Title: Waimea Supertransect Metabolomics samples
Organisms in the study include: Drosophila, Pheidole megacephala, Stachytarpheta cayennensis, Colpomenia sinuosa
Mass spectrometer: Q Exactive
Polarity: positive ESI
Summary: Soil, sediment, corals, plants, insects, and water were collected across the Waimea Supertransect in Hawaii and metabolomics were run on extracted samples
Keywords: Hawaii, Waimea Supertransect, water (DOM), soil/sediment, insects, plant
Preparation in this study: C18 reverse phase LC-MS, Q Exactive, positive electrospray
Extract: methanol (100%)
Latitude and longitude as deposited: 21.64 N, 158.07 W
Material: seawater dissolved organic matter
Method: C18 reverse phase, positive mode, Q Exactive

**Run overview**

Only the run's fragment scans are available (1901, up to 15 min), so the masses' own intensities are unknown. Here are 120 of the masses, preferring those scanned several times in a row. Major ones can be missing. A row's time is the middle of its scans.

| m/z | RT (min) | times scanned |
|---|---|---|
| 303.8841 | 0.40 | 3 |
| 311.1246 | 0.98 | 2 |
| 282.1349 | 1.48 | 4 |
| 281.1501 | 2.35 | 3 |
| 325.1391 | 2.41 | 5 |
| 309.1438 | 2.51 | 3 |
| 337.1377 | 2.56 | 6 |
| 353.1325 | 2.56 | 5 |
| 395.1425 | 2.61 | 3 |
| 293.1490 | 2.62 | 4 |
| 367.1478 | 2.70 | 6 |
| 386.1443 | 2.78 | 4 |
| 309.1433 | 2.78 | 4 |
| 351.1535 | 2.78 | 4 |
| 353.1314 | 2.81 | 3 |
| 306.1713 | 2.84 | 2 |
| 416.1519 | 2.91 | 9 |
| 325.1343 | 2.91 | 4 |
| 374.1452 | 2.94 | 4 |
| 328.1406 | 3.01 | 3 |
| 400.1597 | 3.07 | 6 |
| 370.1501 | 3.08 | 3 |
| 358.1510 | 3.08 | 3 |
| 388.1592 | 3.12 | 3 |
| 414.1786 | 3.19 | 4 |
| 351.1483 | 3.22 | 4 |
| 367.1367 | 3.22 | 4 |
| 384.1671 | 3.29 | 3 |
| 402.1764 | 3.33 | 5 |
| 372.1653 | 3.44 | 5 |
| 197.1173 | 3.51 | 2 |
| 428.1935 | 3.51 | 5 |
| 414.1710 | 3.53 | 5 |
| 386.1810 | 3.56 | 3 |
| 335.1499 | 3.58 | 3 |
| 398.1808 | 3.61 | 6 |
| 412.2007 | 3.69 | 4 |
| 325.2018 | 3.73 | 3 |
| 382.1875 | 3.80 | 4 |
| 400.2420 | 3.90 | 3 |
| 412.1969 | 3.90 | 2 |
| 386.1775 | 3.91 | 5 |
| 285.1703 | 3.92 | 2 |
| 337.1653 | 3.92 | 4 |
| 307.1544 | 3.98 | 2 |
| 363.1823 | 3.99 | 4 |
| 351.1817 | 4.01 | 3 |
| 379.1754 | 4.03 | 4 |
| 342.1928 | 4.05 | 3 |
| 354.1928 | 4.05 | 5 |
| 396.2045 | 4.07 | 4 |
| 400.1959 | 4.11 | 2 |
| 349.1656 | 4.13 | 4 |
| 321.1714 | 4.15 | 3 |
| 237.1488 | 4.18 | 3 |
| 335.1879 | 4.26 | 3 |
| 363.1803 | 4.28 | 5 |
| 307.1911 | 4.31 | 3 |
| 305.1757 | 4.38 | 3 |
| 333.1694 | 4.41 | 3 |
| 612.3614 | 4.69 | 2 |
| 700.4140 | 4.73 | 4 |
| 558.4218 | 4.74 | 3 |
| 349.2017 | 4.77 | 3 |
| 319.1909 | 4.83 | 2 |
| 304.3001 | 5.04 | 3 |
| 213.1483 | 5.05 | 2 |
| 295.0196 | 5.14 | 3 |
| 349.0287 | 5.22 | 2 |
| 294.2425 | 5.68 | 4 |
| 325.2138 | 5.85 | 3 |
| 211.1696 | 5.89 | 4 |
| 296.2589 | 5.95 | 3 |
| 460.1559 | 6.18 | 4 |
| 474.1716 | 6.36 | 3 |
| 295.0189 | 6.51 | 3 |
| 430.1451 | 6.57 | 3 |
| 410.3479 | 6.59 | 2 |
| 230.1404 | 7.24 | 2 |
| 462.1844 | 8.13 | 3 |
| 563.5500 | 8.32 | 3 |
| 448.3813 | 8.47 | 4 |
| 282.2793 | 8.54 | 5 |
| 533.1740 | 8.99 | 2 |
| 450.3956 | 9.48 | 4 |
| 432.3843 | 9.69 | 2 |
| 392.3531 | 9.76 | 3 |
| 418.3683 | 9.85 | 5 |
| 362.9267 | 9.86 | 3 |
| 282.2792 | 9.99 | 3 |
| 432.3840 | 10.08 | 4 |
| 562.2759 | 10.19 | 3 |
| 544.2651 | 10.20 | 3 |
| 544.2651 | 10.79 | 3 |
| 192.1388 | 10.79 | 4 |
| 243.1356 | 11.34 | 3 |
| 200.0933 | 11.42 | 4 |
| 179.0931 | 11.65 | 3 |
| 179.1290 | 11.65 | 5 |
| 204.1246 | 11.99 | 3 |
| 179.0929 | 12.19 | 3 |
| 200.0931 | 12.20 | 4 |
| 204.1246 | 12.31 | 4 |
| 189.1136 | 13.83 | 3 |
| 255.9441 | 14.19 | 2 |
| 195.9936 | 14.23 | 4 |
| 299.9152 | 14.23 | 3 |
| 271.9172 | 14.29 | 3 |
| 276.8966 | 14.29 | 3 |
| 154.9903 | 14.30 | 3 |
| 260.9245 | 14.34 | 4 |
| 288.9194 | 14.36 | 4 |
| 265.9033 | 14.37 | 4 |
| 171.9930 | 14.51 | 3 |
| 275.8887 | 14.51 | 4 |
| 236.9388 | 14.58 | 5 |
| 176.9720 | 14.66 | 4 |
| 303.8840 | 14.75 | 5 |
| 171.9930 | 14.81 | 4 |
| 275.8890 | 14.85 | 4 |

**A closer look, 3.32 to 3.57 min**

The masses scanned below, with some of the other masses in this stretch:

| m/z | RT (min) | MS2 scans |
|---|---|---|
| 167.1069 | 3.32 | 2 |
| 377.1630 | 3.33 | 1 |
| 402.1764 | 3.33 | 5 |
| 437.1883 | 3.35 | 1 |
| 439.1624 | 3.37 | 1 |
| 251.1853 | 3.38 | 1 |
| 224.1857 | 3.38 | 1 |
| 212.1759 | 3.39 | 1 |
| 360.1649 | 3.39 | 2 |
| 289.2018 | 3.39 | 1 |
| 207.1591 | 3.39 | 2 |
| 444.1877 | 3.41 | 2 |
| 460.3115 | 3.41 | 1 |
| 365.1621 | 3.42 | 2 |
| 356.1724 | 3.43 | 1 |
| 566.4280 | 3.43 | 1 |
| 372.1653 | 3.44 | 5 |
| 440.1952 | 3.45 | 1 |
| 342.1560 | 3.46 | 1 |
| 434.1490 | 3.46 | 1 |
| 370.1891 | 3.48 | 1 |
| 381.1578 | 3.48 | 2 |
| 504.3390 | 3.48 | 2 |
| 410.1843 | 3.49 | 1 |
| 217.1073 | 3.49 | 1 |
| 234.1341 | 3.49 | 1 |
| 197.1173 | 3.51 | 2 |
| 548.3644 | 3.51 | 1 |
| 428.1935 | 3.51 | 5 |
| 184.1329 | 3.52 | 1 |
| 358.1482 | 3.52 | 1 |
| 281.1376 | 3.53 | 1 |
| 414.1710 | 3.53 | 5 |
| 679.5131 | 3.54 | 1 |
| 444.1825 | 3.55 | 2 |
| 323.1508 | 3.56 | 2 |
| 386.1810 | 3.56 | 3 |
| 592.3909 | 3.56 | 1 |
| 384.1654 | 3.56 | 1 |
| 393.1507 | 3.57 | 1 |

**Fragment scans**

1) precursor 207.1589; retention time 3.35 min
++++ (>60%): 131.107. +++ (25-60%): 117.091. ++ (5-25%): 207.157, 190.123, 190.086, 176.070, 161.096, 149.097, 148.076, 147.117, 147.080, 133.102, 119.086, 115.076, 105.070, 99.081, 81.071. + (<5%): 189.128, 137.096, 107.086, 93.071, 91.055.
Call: Likely formula C10H22O4 ([M+H]+, ion C10H23O4+). (p = 0.96).
Peaks: m/z 81.071 C6H9+; m/z 99.081 C6H11O+; m/z 105.070 C8H9+; m/z 107.086 C8H11+; m/z 117.091 C6H13O2+; m/z 119.086 C9H11+; m/z 131.107 C7H15O2+; m/z 207.157 C10H23O4+ precursor

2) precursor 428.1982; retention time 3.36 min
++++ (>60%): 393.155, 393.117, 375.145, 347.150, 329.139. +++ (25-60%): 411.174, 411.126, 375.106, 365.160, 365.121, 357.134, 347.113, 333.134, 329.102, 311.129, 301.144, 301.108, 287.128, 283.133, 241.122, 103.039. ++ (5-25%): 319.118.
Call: Reads as calcium adduct ion (CaC14H36N4O6S+). (p = 0.60)

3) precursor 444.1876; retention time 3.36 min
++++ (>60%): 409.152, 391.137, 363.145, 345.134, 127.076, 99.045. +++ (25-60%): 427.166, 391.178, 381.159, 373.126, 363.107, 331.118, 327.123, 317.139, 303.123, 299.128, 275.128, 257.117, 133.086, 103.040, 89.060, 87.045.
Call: Likely formula C20H26O10 ([M+NH4]+, ion C20H30NO10+). (p = 0.94).
Peaks: m/z 87.045 C4H7O2+; m/z 89.060 C4H9O2+; m/z 99.045 C5H7O2+; m/z 103.040 C4H7O3+; m/z 127.076 C7H11O2+; m/z 133.086 C6H13O3+; m/z 275.128 C16H19O4+; m/z 299.128 C18H19O4+; m/z 303.123 C17H19O5+; m/z 317.139 C18H21O5+; m/z 327.123 C19H19O5+; m/z 331.118 C18H19O6+; m/z 345.134 C19H21O6+; m/z 363.145 C19H23O7+; m/z 409.152 C20H25O9+

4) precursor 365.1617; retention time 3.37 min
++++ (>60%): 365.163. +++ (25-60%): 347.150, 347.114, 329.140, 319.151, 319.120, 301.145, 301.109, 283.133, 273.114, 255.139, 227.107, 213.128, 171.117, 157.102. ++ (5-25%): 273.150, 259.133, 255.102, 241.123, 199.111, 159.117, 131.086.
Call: Likely formula C19H24O7 ([M+H]+, ion C19H25O7+). (p = 0.87).
Peaks: m/z 131.086 C10H11+; m/z 157.102 C12H13+; m/z 159.117 C12H15+; m/z 171.117 C13H15+; m/z 213.128 C15H17O+; m/z 227.107 C15H15O2+; m/z 241.123 C16H17O2+; m/z 255.102 C16H15O3+; m/z 255.139 C17H19O2+; m/z 259.133 C16H19O3+; m/z 273.114 C16H17O4+; m/z 273.150 C17H21O3+; m/z 283.133 C18H19O3+; m/z 301.109 C17H17O5+; m/z 301.145 C18H21O4+; m/z 319.120 C17H19O6+; m/z 329.140 C19H21O5+; m/z 347.150 C19H23O6+; m/z 365.163 C19H25O7+ precursor

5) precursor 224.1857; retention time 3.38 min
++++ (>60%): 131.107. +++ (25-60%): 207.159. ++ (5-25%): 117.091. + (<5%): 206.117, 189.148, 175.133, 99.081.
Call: Elutes with scan 1, and the two masses fit one molecule, C10H22O4, as [M+H]+ there and [M+NH4]+ here. The ion is then C10H26NO4+.
Peaks: m/z 117.091 C6H13O2+; m/z 131.107 C7H15O2+; m/z 207.159 C10H23O4+
Ranked candidates for C10H22O4 [M+NH4]+: 0.08 COCC(C)OCC(C)OCC(C)O; 0.07 3-[3-(3-methoxypropoxy)propoxy]propan-1-ol, COCCCOCCCOCCCO; 0.07 1-[1-(2-methoxypropoxy)propan-2-yloxy]propan-2-ol, COC(C)COCC(C)OCC(C)O; 0.03 1-[2-(2-methoxypropoxy)propoxy]propan-2-ol, COC(C)COC(C)COCC(C)O; 0.75 not listed

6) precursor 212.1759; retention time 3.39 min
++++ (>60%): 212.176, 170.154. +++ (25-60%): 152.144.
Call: Likely formula C11H21N3O ([M+H]+, ion C11H22N3O+). (p = 0.82).
Peaks: m/z 152.144 C10H18N+; m/z 170.154 C10H20NO+; m/z 212.176 C11H22N3O+ precursor

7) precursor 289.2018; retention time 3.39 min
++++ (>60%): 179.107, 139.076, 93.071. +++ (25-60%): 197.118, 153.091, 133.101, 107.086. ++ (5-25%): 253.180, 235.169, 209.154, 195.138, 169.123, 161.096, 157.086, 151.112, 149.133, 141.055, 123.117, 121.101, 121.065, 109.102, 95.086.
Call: Composition C15H29O5+; not identified further. (p = 0.94).
Peaks: m/z 93.071 C7H9+; m/z 95.086 C7H11+; m/z 107.086 C8H11+; m/z 109.102 C8H13+; m/z 121.065 C8H9O+; m/z 121.101 C9H13+; m/z 123.117 C9H15+; m/z 133.101 C10H13+; m/z 139.076 C8H11O2+; m/z 141.055 C7H9O3+; m/z 149.133 C11H17+; m/z 151.112 C10H15O+; m/z 153.091 C9H13O2+; m/z 157.086 C8H13O3+; m/z 169.123 C10H17O2+; m/z 195.138 C12H19O2+; m/z 209.154 C13H21O2+; m/z 235.169 C15H23O2+

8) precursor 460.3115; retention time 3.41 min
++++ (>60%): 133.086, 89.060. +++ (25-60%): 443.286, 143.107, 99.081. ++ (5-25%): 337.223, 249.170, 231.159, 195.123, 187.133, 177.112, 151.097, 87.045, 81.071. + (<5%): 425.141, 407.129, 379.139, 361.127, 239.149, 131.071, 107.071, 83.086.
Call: Likely formula C20H42O10 ([M+NH4]+, ion C20H46NO10+). (p = 1.00).
Peaks: m/z 81.071 C6H9+; m/z 83.086 C6H11+; m/z 87.045 C4H7O2+; m/z 89.060 C4H9O2+; m/z 99.081 C6H11O+; m/z 133.086 C6H13O3+; m/z 143.107 C8H15O2+; m/z 151.097 C6H15O4+; m/z 177.112 C8H17O4+; m/z 187.133 C10H19O3+; m/z 195.123 C8H19O5+; m/z 231.159 C12H23O4+; m/z 249.170 C12H25O5+; m/z 443.286 C20H43O10+

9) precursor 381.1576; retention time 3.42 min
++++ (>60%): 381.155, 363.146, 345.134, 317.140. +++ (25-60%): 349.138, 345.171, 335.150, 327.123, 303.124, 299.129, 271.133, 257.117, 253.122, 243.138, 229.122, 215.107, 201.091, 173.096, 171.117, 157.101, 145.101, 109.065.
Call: Best ion formula, uncertain: C19H25O8+. (p = 0.80).
Peaks: m/z 109.065 C7H9O+; m/z 145.101 C11H13+; m/z 157.101 C12H13+; m/z 171.117 C13H15+; m/z 173.096 C12H13O+; m/z 201.091 C13H13O2+; m/z 215.107 C14H15O2+; m/z 243.138 C16H19O2+; m/z 257.117 C16H17O3+; m/z 271.133 C17H19O3+; m/z 299.129 C18H19O4+; m/z 303.124 C17H19O5+; m/z 317.140 C18H21O5+; m/z 327.123 C19H19O5+; m/z 335.150 C18H23O6+; m/z 345.134 C19H21O6+; m/z 363.146 C19H23O7+; m/z 381.155 C19H25O8+ precursor

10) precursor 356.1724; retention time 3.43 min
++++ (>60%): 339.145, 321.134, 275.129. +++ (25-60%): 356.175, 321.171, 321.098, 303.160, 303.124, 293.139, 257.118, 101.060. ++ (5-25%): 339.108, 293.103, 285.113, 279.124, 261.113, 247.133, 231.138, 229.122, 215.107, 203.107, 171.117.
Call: Likely formula C17H22O7 ([M+NH4]+, ion C17H26NO7+). (p = 0.95).
Peaks: m/z 101.060 C5H9O2+; m/z 171.117 C13H15+; m/z 203.107 C13H15O2+; m/z 215.107 C14H15O2+; m/z 229.122 C15H17O2+; m/z 231.138 C15H19O2+; m/z 247.133 C15H19O3+; m/z 257.118 C16H17O3+; m/z 261.113 C15H17O4+; m/z 275.129 C16H19O4+; m/z 279.124 C15H19O5+; m/z 285.113 C17H17O4+; m/z 293.103 C15H17O6+; m/z 293.139 C16H21O5+; m/z 303.124 C17H19O5+; m/z 321.134 C17H21O6+; m/z 339.145 C17H23O7+; m/z 356.175 C17H26NO7+ precursor

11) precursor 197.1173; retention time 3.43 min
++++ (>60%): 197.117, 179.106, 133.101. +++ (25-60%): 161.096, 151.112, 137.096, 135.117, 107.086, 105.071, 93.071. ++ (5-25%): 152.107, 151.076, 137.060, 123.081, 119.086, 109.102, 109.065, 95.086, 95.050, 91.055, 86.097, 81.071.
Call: Mass differences fit H2O to 179.106, 2 H2O to 161.096, C2H4O2 to 137.096, CH2O2 + H2O to 133.101. Low-mass fragments fit 135.117 C10H15+, 133.101 C10H13+, 123.081 C8H11O+, 119.086 C9H11+, 109.102 C8H13+, 109.065 C7H9O+, 107.086 C8H11+, 105.071 C8H9+, 95.086 C7H11+, 95.050 C6H7O+, 93.071 C7H9+, 91.055 C7H7+, 86.097 C5H12N+, 81.071 C6H9+. Often a marker: 91.055 (benzyl or tropylium), 86.097 (leucine or isoleucine immonium); isomers are possible. No confident formula. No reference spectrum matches.

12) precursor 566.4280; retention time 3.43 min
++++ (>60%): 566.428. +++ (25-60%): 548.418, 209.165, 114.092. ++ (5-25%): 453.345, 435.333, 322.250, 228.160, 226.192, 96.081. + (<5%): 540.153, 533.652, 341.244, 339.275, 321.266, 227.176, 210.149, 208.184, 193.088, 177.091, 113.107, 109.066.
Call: Tentatively O=C1CCCCCNC(=O)CCCCCNC(=O)CCCCCNC(=O)CCCCCNC(=O)CCCCCN1 (C30H55N5O5, [M+H]+). (p = 0.58).
Peaks: m/z 96.081 C6H10N+; m/z 109.066 C7H9O+; m/z 113.107 C6H13N2+; m/z 114.092 C6H12NO+; m/z 177.091 C11H13O2+; m/z 209.165 C12H21N2O+; m/z 210.149 C12H20NO2+; m/z 226.192 C12H24N3O+; m/z 227.176 C12H23N2O2+; m/z 228.160 C12H22NO3+; m/z 322.250 C18H32N3O2+; m/z 341.244 C18H33N2O4+; m/z 435.333 C24H43N4O3+; m/z 453.345 C24H45N4O4+; m/z 548.418 C30H54N5O4+; m/z 566.428 C30H56N5O5+ precursor
Ranked candidates for C30H55N5O5 [M+H]+: 0.58 O=C1CCCCCNC(=O)CCCCCNC(=O)CCCCCNC(=O)CCCCCNC(=O)CCCCCN1; 0.42 not listed

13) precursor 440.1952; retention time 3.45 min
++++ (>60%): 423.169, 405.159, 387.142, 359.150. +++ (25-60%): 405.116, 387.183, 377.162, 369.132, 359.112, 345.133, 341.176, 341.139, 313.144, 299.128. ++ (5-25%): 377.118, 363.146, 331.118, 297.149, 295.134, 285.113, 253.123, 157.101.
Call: Mass differences fit NH3 to 423.169, H2O + NH3 to 405.159. Low-mass fragments fit 157.101 C12H13+. No confident formula. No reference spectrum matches.

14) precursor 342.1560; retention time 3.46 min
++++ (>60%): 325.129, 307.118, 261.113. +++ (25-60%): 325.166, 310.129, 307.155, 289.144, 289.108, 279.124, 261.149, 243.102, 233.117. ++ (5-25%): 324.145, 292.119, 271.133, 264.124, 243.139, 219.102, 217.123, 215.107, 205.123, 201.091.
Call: Composition C16H24NO7+; not identified further. (p = 1.00).
Peaks: m/z 201.091 C13H13O2+; m/z 205.123 C13H17O2+; m/z 215.107 C14H15O2+; m/z 217.123 C14H17O2+; m/z 219.102 C13H15O3+; m/z 233.117 C14H17O3+; m/z 243.102 C15H15O3+; m/z 261.113 C15H17O4+; m/z 264.124 C14H18NO4+; m/z 279.124 C15H19O5+; m/z 289.108 C16H17O5+; m/z 292.119 C15H18NO5+; m/z 307.118 C16H19O6+; m/z 310.129 C15H20NO6+; m/z 324.145 C16H22NO6+; m/z 325.129 C16H21O7+

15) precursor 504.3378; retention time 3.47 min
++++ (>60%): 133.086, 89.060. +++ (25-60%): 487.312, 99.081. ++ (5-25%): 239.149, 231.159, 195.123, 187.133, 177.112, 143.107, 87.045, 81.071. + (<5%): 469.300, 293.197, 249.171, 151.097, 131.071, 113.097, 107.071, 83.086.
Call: Likely formula C22H46O11 ([M+NH4]+, ion C22H50NO11+). (p = 1.00). Class: Organooxygen compounds.
Peaks: m/z 81.071 C6H9+; m/z 87.045 C4H7O2+; m/z 89.060 C4H9O2+; m/z 99.081 C6H11O+; m/z 133.086 C6H13O3+; m/z 143.107 C8H15O2+; m/z 177.112 C8H17O4+; m/z 187.133 C10H19O3+; m/z 195.123 C8H19O5+; m/z 231.159 C12H23O4+; m/z 239.149 C10H23O6+; m/z 487.312 C22H47O11+

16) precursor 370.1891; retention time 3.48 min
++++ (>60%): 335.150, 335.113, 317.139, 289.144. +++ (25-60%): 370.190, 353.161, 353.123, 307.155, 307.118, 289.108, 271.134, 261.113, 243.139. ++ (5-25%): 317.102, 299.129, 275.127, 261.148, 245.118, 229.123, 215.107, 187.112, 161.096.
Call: Reads as calcium adduct ion (CaC17H32NO5+). (p = 0.68)

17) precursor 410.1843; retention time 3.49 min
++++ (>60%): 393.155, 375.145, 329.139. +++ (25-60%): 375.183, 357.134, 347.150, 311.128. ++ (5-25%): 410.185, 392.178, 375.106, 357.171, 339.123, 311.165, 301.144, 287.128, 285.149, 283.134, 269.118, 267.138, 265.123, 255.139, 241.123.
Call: No confident formula. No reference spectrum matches.

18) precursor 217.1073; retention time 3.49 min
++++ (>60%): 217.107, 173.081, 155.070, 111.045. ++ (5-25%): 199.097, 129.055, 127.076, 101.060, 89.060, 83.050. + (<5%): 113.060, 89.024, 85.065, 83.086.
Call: Composition C10H17O5+; not identified further. (p = 0.99).
Peaks: m/z 83.050 C5H7O+; m/z 89.060 C4H9O2+; m/z 101.060 C5H9O2+; m/z 111.045 C6H7O2+; m/z 127.076 C7H11O2+; m/z 129.055 C6H9O3+; m/z 155.070 C8H11O3+; m/z 173.081 C8H13O4+; m/z 199.097 C10H15O4+; m/z 217.107 C10H17O5+ precursor

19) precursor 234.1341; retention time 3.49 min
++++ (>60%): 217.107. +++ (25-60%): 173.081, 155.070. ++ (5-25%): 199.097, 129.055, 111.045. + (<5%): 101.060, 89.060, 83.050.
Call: Composition C10H20NO5+; not identified further. (p = 1.00).
Peaks: m/z 83.050 C5H7O+; m/z 101.060 C5H9O2+; m/z 111.045 C6H7O2+; m/z 129.055 C6H9O3+; m/z 155.070 C8H11O3+; m/z 173.081 C8H13O4+; m/z 199.097 C10H15O4+; m/z 217.107 C10H17O5+

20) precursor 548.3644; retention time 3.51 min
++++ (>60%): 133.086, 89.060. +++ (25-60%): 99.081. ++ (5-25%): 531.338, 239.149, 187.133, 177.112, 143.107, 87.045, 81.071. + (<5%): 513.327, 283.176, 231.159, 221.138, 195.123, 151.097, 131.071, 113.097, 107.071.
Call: Likely formula C24H50O12 ([M+NH4]+, ion C24H54NO12+). (p = 0.99).
Peaks: m/z 81.071 C6H9+; m/z 87.045 C4H7O2+; m/z 89.060 C4H9O2+; m/z 99.081 C6H11O+; m/z 131.071 C6H11O3+; m/z 133.086 C6H13O3+; m/z 143.107 C8H15O2+; m/z 177.112 C8H17O4+; m/z 187.133 C10H19O3+; m/z 195.123 C8H19O5+; m/z 231.159 C12H23O4+; m/z 239.149 C10H23O6+; m/z 283.176 C12H27O7+; m/z 531.338 C24H51O12+

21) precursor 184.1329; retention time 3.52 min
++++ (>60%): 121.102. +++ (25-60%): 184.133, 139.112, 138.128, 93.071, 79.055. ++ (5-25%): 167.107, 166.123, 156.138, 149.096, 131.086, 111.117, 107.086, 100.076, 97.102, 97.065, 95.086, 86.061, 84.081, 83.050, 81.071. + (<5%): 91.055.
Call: Level 3: related to the [M+H-H2O]+ ion of Sebacic acid, O=C(O)CCCCCCCCC(=O)O, with +HN -O (-0.9840 Da). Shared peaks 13, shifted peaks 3. That gives C10H18NO2+. The link is tentative.
Peaks: m/z 79.055 C6H7+; m/z 81.071 C6H9+; m/z 83.050 C5H7O+; m/z 84.081 C5H10N+; m/z 93.071 C7H9+; m/z 95.086 C7H11+; m/z 97.065 C6H9O+; m/z 97.102 C7H13+; m/z 107.086 C8H11+; m/z 111.117 C8H15+; m/z 121.102 C9H13+; m/z 131.086 C10H11+; m/z 138.128 C9H16N+; m/z 139.112 C9H15O+; m/z 149.096 C10H13O+; m/z 156.138 C9H18NO+; m/z 166.123 C10H16NO+; m/z 167.107 C10H15O2+; m/z 184.133 C10H18NO2+ precursor

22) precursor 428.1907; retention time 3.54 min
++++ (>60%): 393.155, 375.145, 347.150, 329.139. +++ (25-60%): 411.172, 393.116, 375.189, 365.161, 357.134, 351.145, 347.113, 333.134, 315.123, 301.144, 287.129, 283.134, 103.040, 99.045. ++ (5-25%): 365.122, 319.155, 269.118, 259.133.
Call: Composition C20H30NO9+; not identified further. (p = 1.00).
Peaks: m/z 99.045 C5H7O2+; m/z 103.040 C4H7O3+; m/z 259.133 C16H19O3+; m/z 269.118 C17H17O3+; m/z 283.134 C18H19O3+; m/z 287.129 C17H19O4+; m/z 301.144 C18H21O4+; m/z 315.123 C18H19O5+; m/z 319.155 C18H23O5+; m/z 329.139 C19H21O5+; m/z 333.134 C18H21O6+; m/z 347.113 C18H19O7+; m/z 347.150 C19H23O6+; m/z 351.145 C18H23O7+; m/z 357.134 C20H21O6+; m/z 365.161 C19H25O7+; m/z 375.145 C20H23O7+; m/z 375.189 C17H29NO8+•; m/z 393.155 C20H25O8+

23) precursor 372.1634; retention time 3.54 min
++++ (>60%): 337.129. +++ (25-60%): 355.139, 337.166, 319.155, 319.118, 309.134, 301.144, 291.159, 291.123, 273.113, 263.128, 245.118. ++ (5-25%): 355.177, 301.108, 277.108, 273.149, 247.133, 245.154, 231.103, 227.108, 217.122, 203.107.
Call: Likely formula C17H22O8 ([M+NH4]+, ion C17H26NO8+). (p = 0.97).
Peaks: m/z 203.107 C13H15O2+; m/z 227.108 C15H15O2+; m/z 231.103 C14H15O3+; m/z 245.118 C15H17O3+; m/z 245.154 C16H21O2+; m/z 247.133 C15H19O3+; m/z 263.128 C15H19O4+; m/z 273.113 C16H17O4+; m/z 277.108 C15H17O5+; m/z 291.123 C16H19O5+; m/z 301.108 C17H17O5+; m/z 309.134 C16H21O6+; m/z 319.118 C17H19O6+; m/z 337.129 C17H21O7+; m/z 355.139 C17H23O8+

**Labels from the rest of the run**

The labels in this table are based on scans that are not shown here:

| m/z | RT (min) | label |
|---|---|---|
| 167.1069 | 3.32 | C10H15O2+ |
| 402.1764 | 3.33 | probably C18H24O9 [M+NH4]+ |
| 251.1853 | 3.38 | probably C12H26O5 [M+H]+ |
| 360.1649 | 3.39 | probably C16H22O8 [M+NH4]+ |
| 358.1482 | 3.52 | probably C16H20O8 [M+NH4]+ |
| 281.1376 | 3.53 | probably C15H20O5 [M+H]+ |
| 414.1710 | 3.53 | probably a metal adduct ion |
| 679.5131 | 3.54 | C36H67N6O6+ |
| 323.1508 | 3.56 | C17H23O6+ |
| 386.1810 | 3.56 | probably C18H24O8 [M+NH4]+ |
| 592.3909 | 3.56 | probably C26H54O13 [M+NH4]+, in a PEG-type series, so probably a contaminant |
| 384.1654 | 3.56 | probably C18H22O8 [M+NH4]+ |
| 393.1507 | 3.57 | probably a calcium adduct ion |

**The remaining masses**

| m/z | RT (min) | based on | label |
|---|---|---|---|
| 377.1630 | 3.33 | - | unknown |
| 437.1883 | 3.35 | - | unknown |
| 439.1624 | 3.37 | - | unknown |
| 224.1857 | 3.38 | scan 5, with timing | probably [M+NH4]+ of the molecule that gives 207.1591 (C10H22O4) |
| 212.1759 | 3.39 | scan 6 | probably C11H21N3O [M+H]+ |
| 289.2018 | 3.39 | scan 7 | C15H29O5+ |
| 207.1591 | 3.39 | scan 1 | probably C10H22O4 [M+H]+ |
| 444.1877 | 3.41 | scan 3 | probably C20H26O10 [M+NH4]+ |
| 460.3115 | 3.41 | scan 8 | probably C20H42O10 [M+NH4]+, in a PEG-type series, so probably a contaminant |
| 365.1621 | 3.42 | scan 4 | probably C19H24O7 [M+H]+ |
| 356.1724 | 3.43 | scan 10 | probably C17H22O7 [M+NH4]+ |
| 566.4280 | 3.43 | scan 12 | tentatively O=C1CCCCCNC(=O)CCCCCNC(=O)CCCCCNC(=O)CCCCCNC(=O)CCCCCN1, C30H55N5O5 [M+H]+, usually a lab contaminant |
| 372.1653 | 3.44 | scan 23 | probably C17H22O8 [M+NH4]+ |
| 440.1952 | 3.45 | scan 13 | unknown |
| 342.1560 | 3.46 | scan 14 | C16H24NO7+ |
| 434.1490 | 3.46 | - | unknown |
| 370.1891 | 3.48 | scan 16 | probably a calcium adduct ion |
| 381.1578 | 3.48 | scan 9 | tentatively C19H25O8+ |
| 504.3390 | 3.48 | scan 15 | probably C22H46O11 [M+NH4]+, in a PEG-type series, so probably a contaminant |
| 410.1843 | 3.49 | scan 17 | unknown |
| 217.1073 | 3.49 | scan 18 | C10H17O5+ |
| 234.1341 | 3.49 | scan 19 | C10H20NO5+ |
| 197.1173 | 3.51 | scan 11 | unknown |
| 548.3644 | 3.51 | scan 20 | probably C24H50O12 [M+NH4]+, in a PEG-type series, so probably a contaminant |
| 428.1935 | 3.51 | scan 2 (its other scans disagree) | probably a calcium adduct ion |
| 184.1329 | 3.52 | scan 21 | C10H18NO2+ |
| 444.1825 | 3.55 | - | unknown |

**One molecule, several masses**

- At 3.39 min, 2 masses probably come from one molecule, C10H22O4: 207.1591 [M+H]+ and 224.1857 [M+NH4]+.